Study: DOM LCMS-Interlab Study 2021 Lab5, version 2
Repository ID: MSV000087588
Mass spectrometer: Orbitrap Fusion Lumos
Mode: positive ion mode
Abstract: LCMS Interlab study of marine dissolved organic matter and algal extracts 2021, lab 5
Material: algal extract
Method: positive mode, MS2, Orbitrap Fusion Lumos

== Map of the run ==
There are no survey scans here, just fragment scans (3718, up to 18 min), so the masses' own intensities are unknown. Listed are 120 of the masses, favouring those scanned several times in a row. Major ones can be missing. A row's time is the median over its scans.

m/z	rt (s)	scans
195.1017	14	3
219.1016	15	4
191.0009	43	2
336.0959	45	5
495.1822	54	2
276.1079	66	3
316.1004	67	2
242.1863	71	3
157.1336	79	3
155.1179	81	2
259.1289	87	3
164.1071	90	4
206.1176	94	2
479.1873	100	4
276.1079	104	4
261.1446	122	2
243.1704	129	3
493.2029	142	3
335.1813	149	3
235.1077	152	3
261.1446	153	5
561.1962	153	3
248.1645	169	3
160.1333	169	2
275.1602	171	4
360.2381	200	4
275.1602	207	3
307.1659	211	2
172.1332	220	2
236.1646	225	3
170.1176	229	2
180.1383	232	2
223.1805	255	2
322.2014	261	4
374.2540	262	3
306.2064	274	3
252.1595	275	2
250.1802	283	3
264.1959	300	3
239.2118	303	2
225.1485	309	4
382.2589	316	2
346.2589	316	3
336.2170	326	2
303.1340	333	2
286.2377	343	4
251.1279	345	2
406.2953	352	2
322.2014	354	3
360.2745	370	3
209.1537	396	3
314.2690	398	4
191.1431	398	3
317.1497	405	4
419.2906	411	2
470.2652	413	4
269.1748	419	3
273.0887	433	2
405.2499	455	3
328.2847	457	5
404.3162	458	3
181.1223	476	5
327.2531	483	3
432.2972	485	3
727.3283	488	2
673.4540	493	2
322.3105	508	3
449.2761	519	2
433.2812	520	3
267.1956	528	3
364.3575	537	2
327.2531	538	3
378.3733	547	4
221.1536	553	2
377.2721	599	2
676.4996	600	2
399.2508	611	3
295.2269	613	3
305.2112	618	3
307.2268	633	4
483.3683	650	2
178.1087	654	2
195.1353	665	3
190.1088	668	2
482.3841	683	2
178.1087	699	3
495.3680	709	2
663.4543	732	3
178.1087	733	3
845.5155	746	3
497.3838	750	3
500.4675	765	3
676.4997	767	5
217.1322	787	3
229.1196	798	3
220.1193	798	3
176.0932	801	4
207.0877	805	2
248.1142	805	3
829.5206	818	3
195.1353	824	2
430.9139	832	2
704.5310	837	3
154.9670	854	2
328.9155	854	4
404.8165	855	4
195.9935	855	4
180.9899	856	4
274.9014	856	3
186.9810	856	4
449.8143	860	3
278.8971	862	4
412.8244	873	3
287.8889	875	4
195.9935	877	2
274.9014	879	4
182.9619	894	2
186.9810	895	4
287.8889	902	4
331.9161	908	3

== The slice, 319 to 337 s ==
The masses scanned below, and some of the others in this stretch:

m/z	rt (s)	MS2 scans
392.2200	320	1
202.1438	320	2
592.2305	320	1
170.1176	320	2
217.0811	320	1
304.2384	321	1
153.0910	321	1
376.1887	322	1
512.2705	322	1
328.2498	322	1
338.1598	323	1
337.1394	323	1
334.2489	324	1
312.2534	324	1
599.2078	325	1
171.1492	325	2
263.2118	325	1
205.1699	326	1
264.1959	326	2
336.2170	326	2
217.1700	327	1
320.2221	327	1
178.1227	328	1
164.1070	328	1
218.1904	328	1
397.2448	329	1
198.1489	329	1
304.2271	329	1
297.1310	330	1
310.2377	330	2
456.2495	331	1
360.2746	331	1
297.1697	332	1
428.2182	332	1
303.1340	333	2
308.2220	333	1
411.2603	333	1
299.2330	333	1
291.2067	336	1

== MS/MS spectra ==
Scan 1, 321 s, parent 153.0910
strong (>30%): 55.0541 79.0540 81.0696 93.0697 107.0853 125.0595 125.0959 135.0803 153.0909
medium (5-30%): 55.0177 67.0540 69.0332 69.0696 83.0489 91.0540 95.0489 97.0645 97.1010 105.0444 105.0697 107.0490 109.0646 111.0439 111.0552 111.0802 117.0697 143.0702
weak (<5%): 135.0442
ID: Composition C9H13O2+; not identified further. May be an in-source fragment. Confidence 1.00.
Peaks: 153.0909 = precursor; 135.0803 = C9H11O+ loss of H2O; 125.0959 = C8H13O+ loss of CO; 125.0595 = C7H9O2+ loss of C2H4; 117.0697 = C9H9+ loss of 2 H2O; 111.0802 = C7H11O+ loss of C2H2O; 111.0439 = C6H7O2+ loss of C3H6; 109.0646 = C7H9O+ loss of C2H4O; 107.0853 = C8H11+ loss of CH2O2; 107.0490 = C7H7O+ loss of C2H6O; 105.0697 = C8H9+ loss of CH4O2; 97.1010 = C7H13+ loss of C2O2; 97.0645 = C6H9O+ loss of C3H4O; 95.0489 = C6H7O+ loss of C3H6O; 93.0697 = C7H9+ loss of C2H4O2; 91.0540 = C7H7+ loss of C2H6O2; 83.0489 = C5H7O+ loss of C4H6O; 81.0696 = C6H9+ loss of C3H4O2; 79.0540 = C6H7+ loss of C3H6O2; 69.0696 = C5H9+ loss of C4H4O2; 69.0332 = C4H5O+ loss of C5H8O; 67.0540 = C5H7+ loss of C4H6O2; 55.0541 = C4H7+ loss of C5H6O2; 55.0177 = C3H3O+ loss of C6H10O

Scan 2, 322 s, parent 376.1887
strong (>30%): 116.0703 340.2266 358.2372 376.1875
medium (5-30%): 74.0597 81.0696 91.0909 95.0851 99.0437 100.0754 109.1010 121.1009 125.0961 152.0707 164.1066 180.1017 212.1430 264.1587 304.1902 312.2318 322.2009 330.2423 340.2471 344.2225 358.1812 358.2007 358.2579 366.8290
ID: Fragments with one fitting formula: 164.1066 C10H14NO+, 152.0707 C8H10NO2+, 125.0961 C8H13O+, 121.1009 C9H13+, 116.0703 C5H10NO2+, 109.1010 C8H13+, 100.0754 C5H10NO+, 99.0437 C5H7O2+, 95.0851 C7H11+, 81.0696 C6H9+, 74.0597 C3H8NO+. No formula scored well. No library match.

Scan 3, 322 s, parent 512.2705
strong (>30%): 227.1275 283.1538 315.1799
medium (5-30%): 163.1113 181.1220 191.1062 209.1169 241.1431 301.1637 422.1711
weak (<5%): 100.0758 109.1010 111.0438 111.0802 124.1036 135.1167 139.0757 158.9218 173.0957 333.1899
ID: C22H42NO12+; most likely C22H38O12 as [M+NH4]+. No structure assigned. Confidence 0.99.
Peaks: 333.1899 = C16H29O7+ loss of C6H13NO5; 315.1799 = C16H27O6+ loss of C6H15NO6; 301.1637 = C15H25O6+; 241.1431 = C13H21O4+; 227.1275 = C12H19O4+; 209.1169 = C12H17O3+; 191.1062 = C12H15O2+; 181.1220 = C11H17O2+; 163.1113 = C11H15O+; 111.0438 = C6H7O2+

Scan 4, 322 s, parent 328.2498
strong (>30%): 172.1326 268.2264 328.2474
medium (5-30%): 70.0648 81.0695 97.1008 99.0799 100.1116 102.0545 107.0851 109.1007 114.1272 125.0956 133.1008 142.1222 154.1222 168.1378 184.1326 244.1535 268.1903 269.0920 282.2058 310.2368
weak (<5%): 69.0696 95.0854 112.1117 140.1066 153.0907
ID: Fragments with one fitting formula: 168.1378 C10H18NO+, 154.1222 C9H16NO+, 153.0907 C9H13O2+, 142.1222 C8H16NO+, 140.1066 C8H14NO+, 125.0956 C8H13O+, 114.1272 C7H16N+, 112.1117 C7H14N+, 109.1007 C8H13+, 107.0851 C8H11+, 102.0545 C4H8NO2+, 100.1116 C6H14N+, 99.0799 C6H11O+, 97.1008 C7H13+, 95.0854 C7H11+, 81.0695 C6H9+, 70.0648 C4H8N+, 69.0696 C5H9+. Often a marker: 70.0648 (proline immonium); isomers are possible. No formula scored well. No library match.

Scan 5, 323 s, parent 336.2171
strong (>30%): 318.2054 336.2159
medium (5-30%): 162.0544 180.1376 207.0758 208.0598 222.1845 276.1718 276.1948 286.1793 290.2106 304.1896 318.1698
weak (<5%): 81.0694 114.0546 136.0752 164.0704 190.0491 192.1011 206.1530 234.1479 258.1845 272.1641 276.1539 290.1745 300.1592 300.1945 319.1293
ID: C19H30NO4+; most likely C19H29NO4 as [M+H]+. No structure assigned. Confidence 0.72.
Peaks: 336.2159 = precursor; 318.2054 = C19H28NO3+ loss of H2O; 304.1896 = C18H26NO3+ loss of CH4O; 290.2106 = C18H28NO2+ loss of CH2O2; 290.1745 = C17H24NO3+ loss of C2H6O; 286.1793 = C18H24NO2+; 276.1948 = C17H26NO2+ loss of C2H4O2; 276.1718 = C17H24O3+•; 258.1845 = C17H24NO+ loss of C2H6O3; 222.1845 = C14H24NO+ loss of C5H6O3; 208.0598 = C10H10NO4+ loss of C9H20; 180.1376 = C11H18NO+ loss of C8H12O3; 162.0544 = C9H8NO2+ loss of C10H22O2

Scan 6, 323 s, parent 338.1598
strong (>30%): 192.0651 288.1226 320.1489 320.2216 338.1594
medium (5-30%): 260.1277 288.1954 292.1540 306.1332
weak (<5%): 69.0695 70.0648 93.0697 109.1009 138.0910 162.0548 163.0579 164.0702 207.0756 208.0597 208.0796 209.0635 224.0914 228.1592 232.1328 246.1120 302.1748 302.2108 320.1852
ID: C17H24NO6+; most likely C17H23NO6 as [M+H]+. No structure assigned. Confidence 0.93.
Peaks: 338.1594 = precursor; 320.1489 = C17H22NO5+ loss of H2O; 306.1332 = C16H20NO5+ loss of CH4O; 292.1540 = C16H22NO4+ loss of CH2O2; 288.1226 = C16H18NO4+; 260.1277 = C15H18NO3+ loss of C2H6O3; 246.1120 = C14H16NO3+ loss of C3H8O3; 224.0914 = C11H14NO4+ loss of C6H10O2; 192.0651 = C10H10NO3+ loss of C7H14O3; 164.0702 = C9H10NO2+ loss of C8H14O4; 138.0910 = C8H12NO+

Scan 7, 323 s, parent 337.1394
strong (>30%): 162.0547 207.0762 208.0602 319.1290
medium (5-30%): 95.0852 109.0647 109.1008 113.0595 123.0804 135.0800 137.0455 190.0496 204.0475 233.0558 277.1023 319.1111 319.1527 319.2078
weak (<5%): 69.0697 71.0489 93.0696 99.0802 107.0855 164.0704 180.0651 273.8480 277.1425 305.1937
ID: Composition C16H21N2O6+; not identified further. Confidence 0.94.
Peaks: 319.1290 = C16H19N2O5+ loss of H2O; 233.0558 = C11H9N2O4+ loss of C5H12O2; 208.0602 = C10H10NO4+ loss of C6H11NO2; 207.0762 = C10H11N2O3+ loss of C6H10O3; 190.0496 = C10H8NO3+ loss of C6H13NO3; 180.0651 = C9H10NO3+ loss of C7H11NO3; 164.0704 = C9H10NO2+ loss of C7H11NO4; 162.0547 = C9H8NO2+ loss of C7H13NO4; 135.0800 = C9H11O+; 123.0804 = C8H11O+; 113.0595 = C6H9O2+; 109.1008 = C8H13+; 109.0647 = C7H9O+; 107.0855 = C8H11+; 99.0802 = C6H11O+; 95.0852 = C7H11+; 93.0696 = C7H9+; 71.0489 = C4H7O+; 69.0697 = C5H9+

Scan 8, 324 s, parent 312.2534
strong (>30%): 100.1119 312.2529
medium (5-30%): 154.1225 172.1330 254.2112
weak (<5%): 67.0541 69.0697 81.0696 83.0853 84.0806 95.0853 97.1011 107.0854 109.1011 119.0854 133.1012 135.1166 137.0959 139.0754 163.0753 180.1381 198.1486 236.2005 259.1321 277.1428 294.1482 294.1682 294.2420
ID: Composition C18H34NO3+; not identified further. Confidence 0.98.
Peaks: 312.2529 = precursor; 254.2112 = C15H28NO2+ loss of C3H6O; 236.2005 = C15H26NO+ loss of C3H8O2; 198.1486 = C11H20NO2+ loss of C7H14O; 172.1330 = C9H18NO2+ loss of C9H16O; 163.0753 = C10H11O2+; 154.1225 = C9H16NO+ loss of C9H18O2; 109.1011 = C8H13+; 100.1119 = C6H14N+; 84.0806 = C5H10N+; 69.0697 = C5H9+

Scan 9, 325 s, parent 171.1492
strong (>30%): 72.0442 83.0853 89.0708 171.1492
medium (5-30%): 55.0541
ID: C9H19N2O+; most likely C9H18N2O as [M+H]+. No structure assigned. Confidence 0.90.
Peaks: 171.1492 = precursor; 89.0708 = C3H9N2O+ loss of C6H10; 83.0853 = C6H11+ loss of C3H8N2O; 72.0442 = C3H6NO+ loss of C6H13N; 55.0541 = C4H7+ loss of C5H12N2O
Chance of each structure for C9H18N2O [M+H]+: 3-Cyclohexyl-1,1-dimethylurea, CN(C)C(=O)NC1CCCCC1, p=0.28; not listed, p=0.72

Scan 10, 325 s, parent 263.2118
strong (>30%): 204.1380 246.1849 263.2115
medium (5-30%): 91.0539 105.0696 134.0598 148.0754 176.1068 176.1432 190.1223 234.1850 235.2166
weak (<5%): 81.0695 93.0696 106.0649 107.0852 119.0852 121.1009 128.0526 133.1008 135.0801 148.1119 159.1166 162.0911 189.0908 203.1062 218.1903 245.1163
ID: Composition C16H27N2O+; not identified further. Confidence 0.94.
Peaks: 263.2115 = precursor; 246.1849 = C16H24NO+ loss of NH3; 235.2166 = C15H27N2+ loss of CO; 234.1850 = C15H24NO+ loss of CH3N; 218.1903 = C15H24N+ loss of CH3NO; 204.1380 = C13H18NO+ loss of C3H9N; 190.1223 = C12H16NO+ loss of C4H11N; 176.1432 = C12H18N+ loss of C4H9NO; 176.1068 = C11H14NO+ loss of C5H13N; 162.0911 = C10H12NO+ loss of C6H15N; 159.1166 = C12H15+ loss of C4H12N2O; 148.1119 = C10H14N+ loss of C6H13NO; 148.0754 = C9H10NO+ loss of C7H17N; 135.0801 = C9H11O+ loss of C7H16N2; 134.0598 = C8H8NO+ loss of C8H19N; 133.1008 = C10H13+ loss of C6H14N2O; 121.1009 = C9H13+ loss of C7H14N2O; 119.0852 = C9H11+ loss of C7H16N2O; 107.0852 = C8H11+ loss of C8H16N2O; 106.0649 = C7H8N+ loss of C9H19NO; 105.0696 = C8H9+ loss of C8H18N2O; 93.0696 = C7H9+ loss of C9H18N2O; 91.0539 = C7H7+ loss of C9H20N2O; 81.0695 = C6H9+ loss of C10H18N2O

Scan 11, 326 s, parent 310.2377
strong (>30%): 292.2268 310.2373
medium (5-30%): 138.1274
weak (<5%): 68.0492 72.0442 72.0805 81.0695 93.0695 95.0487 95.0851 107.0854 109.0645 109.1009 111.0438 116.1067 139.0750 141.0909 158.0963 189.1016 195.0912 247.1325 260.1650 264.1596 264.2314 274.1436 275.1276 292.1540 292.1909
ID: C18H32NO3+; most likely C18H31NO3 as [M+H]+. No structure assigned. Confidence 0.83.
Peaks: 310.2373 = precursor; 292.2268 = C18H30NO2+ loss of H2O; 158.0963 = C11H12N+; 139.0750 = C8H11O2+ loss of C10H21NO; 138.1274 = C9H16N+ loss of C9H16O3; 111.0438 = C6H7O2+ loss of C12H25NO; 109.1009 = C8H13+; 95.0851 = C7H11+; 95.0487 = C6H7O+; 81.0695 = C6H9+; 72.0805 = C4H10N+

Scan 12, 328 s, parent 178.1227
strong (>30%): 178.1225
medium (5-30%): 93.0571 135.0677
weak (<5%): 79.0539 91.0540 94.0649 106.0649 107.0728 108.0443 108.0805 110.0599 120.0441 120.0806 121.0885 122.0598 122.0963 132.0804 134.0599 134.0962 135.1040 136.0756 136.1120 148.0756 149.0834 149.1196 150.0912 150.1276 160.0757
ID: C11H16NO+; most likely C11H15NO as [M+H]+. No structure assigned. Confidence 0.97.
Peaks: 178.1225 = precursor; 150.1276 = C10H16N+ loss of CO; 150.0912 = C9H12NO+ loss of C2H4; 148.0756 = C9H10NO+ loss of C2H6; 136.1120 = C9H14N+ loss of C2H2O; 136.0756 = C8H10NO+ loss of C3H6; 135.1040 = C9H13N+•; 135.0677 = C8H9NO+•; 134.0962 = C9H12N+ loss of C2H4O; 134.0599 = C8H8NO+ loss of C3H8; 132.0804 = C9H10N+ loss of C2H6O; 122.0963 = C8H12N+ loss of C3H4O; 122.0598 = C7H8NO+ loss of C4H8; 120.0806 = C8H10N+ loss of C3H6O; 120.0441 = C7H6NO+ loss of C4H10; 108.0805 = C7H10N+ loss of C4H6O; 108.0443 = C6H6NO+ loss of C5H10; 107.0728 = C7H9N+•; 106.0649 = C7H8N+ loss of C4H8O; 94.0649 = C6H8N+ loss of C5H8O; 93.0571 = C6H7N+•; 91.0540 = C7H7+ loss of C4H9NO; 79.0539 = C6H7+ loss of C5H9NO

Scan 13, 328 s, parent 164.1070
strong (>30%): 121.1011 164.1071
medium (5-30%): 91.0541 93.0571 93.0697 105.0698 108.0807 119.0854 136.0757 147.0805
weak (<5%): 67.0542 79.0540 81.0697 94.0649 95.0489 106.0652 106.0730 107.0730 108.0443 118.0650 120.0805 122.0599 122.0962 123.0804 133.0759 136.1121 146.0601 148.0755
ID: C10H14NO+; most likely C10H13NO as [M+H]+. No structure assigned. Confidence 0.96.
Peaks: 164.1071 = precursor; 147.0805 = C10H11O+ loss of NH3; 136.0757 = C8H10NO+ loss of C2H4; 121.1011 = C9H13+ loss of HNCO; 119.0854 = C9H11+ loss of CH3NO; 108.0807 = C7H10N+ loss of C3H4O; 105.0698 = C8H9+ loss of C2H5NO; 93.0697 = C7H9+ loss of C3H5NO; 91.0541 = C7H7+ loss of C3H7NO

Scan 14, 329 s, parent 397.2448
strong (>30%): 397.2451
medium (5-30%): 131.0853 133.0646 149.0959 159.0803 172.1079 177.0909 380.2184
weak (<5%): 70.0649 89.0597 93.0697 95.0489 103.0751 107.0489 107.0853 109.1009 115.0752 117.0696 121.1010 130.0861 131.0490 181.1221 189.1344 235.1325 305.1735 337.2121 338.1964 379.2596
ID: Best ion formula, uncertain: C19H33N4O5+. Confidence 0.79.
Peaks: 397.2451 = precursor; 337.2121 = C18H29N2O4+ loss of CH4N2O; 235.1325 = C14H19O3+ loss of C5H14N4O2; 189.1344 = C7H17N4O2+; 181.1221 = C11H17O2+; 177.0909 = C11H13O2+; 172.1079 = C7H14N3O2+; 159.0803 = C11H11O+; 149.0959 = C10H13O+; 133.0646 = C9H9O+; 131.0853 = C10H11+; 131.0490 = C9H7O+; 130.0861 = C6H12NO2+; 121.1010 = C9H13+; 117.0696 = C9H9+; 115.0752 = C6H11O2+; 109.1009 = C8H13+; 107.0853 = C8H11+; 107.0489 = C7H7O+; 103.0751 = C5H11O2+; 95.0489 = C6H7O+; 93.0697 = C7H9+; 70.0649 = C4H8N+

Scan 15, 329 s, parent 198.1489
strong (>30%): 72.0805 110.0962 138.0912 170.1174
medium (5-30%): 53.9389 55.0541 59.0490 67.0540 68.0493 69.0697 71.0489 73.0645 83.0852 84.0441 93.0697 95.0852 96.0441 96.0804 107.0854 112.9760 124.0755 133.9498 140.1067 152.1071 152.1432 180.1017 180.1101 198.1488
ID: Composition C11H20NO2+; not identified further. Confidence 1.00.
Peaks: 198.1488 = precursor; 170.1174 = C9H16NO2+ loss of C2H4; 152.1432 = C10H18N+ loss of CH2O2; 152.1071 = C9H14NO+ loss of C2H6O; 140.1067 = C8H14NO+ loss of C3H6O; 138.0912 = C8H12NO+ loss of C3H8O; 124.0755 = C7H10NO+ loss of C4H10O; 110.0962 = C7H12N+ loss of C4H8O2; 107.0854 = C8H11+ loss of C3H9NO2; 96.0804 = C6H10N+ loss of C5H10O2; 96.0441 = C5H6NO+ loss of C6H14O; 95.0852 = C7H11+ loss of C4H9NO2; 93.0697 = C7H9+ loss of C4H11NO2; 84.0441 = C4H6NO+ loss of C7H14O; 83.0852 = C6H11+ loss of C5H9NO2; 73.0645 = C4H9O+ loss of C7H11NO; 72.0805 = C4H10N+ loss of C7H10O2; 71.0489 = C4H7O+ loss of C7H13NO; 69.0697 = C5H9+ loss of C6H11NO2; 68.0493 = C4H6N+ loss of C7H14O2; 67.0540 = C5H7+ loss of C6H13NO2; 59.0490 = C3H7O+ loss of C8H13NO; 55.0541 = C4H7+ loss of C7H13NO2

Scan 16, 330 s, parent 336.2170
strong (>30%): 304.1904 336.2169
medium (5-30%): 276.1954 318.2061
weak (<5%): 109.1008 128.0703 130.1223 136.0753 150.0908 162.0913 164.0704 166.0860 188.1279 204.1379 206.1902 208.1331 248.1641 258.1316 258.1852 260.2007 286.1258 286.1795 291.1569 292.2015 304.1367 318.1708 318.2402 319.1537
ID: Composition C19H30NO4+; not identified further. Confidence 1.00.
Peaks: 336.2169 = precursor; 318.2061 = C19H28NO3+ loss of H2O; 304.1904 = C18H26NO3+ loss of CH4O; 286.1795 = C18H24NO2+; 276.1954 = C17H26NO2+ loss of C2H4O2; 260.2007 = C17H26NO+ loss of C2H4O3; 166.0860 = C9H12NO2+ loss of C10H18O2; 136.0753 = C8H10NO+

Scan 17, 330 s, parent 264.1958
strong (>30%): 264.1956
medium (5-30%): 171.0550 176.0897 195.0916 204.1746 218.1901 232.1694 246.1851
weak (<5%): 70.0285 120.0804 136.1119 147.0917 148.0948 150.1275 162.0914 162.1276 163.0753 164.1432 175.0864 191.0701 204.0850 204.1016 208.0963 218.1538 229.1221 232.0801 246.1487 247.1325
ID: C16H26NO2+; most likely C16H25NO2 as [M+H]+. No structure assigned. Confidence 0.82.
Peaks: 264.1956 = precursor; 246.1851 = C16H24NO+ loss of H2O; 232.1694 = C15H22NO+ loss of CH4O; 218.1901 = C15H24N+ loss of CH2O2; 218.1538 = C14H20NO+ loss of C2H6O; 204.1746 = C14H22N+ loss of C2H4O2; 164.1432 = C11H18N+ loss of C5H8O2; 162.0914 = C10H12NO+ loss of C6H14O; 150.1275 = C10H16N+ loss of C6H10O2; 136.1119 = C9H14N+ loss of C7H12O2; 120.0804 = C8H10N+ loss of C8H16O2; 70.0285 = C3H4NO+ loss of C13H22O
Chance of each structure for C16H25NO2 [M+H]+: Lycodoline, CC1CC2CC(=O)C3CCCN4CCCC2(O)C34C1, p=0.15; Fawcettimine, CC1CC2CC(=O)C3CCCN4CCCC23C4(O)C1, p=0.11; CC1CCC2(O)N3CCCC4C(=O)CC1C42CCC3, p=0.04; CC1CC2CC3OC24C(O)CCN2CCCC3C24C1, p=0.03; not listed, p=0.67

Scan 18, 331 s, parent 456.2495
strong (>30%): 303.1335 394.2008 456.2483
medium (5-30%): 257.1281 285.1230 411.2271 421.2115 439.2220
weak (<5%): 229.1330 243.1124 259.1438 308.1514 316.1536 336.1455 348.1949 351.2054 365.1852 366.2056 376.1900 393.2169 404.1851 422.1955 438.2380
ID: Composition C25H34N3O5+; not identified further. Confidence 0.99.
Peaks: 456.2483 = precursor; 439.2220 = C25H31N2O5+ loss of NH3; 421.2115 = C25H29N2O4+ loss of H2O + NH3; 411.2271 = C24H31N2O4+ loss of CH3NO; 394.2008 = C24H28NO4+ loss of CH6N2O; 393.2169 = C24H29N2O3+ loss of CH5NO2; 303.1335 = C16H19N2O4+ loss of C9H15NO; 285.1230 = C16H17N2O3+ loss of C9H17NO2; 257.1281 = C15H17N2O2+ loss of C10H17NO3

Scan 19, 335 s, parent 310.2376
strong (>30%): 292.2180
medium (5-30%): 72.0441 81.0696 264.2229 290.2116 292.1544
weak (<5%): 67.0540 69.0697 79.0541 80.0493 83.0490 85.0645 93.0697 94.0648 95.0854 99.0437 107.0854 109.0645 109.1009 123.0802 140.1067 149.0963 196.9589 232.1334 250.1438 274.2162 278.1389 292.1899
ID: Fragments with one fitting formula: 81.0696 C6H9+, 72.0441 C3H6NO+. No formula scored well. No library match.

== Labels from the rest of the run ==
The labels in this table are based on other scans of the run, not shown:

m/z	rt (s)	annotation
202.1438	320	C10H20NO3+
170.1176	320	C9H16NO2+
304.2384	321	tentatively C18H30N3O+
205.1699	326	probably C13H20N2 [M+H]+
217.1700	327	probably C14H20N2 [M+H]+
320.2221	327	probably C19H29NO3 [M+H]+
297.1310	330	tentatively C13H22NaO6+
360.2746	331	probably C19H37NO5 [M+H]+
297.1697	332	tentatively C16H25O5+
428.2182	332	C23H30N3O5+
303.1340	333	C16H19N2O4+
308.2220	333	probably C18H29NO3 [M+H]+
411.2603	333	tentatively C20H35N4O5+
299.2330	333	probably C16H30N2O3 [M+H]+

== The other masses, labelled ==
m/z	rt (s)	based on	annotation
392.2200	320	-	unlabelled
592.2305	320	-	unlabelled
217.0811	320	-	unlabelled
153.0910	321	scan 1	C9H13O2+
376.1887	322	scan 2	unlabelled
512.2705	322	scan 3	probably C22H38O12 [M+NH4]+
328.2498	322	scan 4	unlabelled
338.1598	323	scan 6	probably C17H23NO6 [M+H]+
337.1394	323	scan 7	C16H21N2O6+
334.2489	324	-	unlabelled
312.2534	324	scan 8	C18H34NO3+
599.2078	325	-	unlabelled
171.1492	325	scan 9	probably C9H18N2O [M+H]+
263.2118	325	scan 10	C16H27N2O+
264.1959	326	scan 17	probably C16H25NO2 [M+H]+
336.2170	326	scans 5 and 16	probably C19H29NO4 [M+H]+
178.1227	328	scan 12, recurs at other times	probably C11H15NO [M+H]+ (perhaps background, or a peak's tail)
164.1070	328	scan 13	probably C10H13NO [M+H]+
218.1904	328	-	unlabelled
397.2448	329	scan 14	tentatively C19H33N4O5+
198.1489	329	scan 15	C11H20NO2+
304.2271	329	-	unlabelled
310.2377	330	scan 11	probably C18H31NO3 [M+H]+
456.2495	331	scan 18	C25H34N3O5+
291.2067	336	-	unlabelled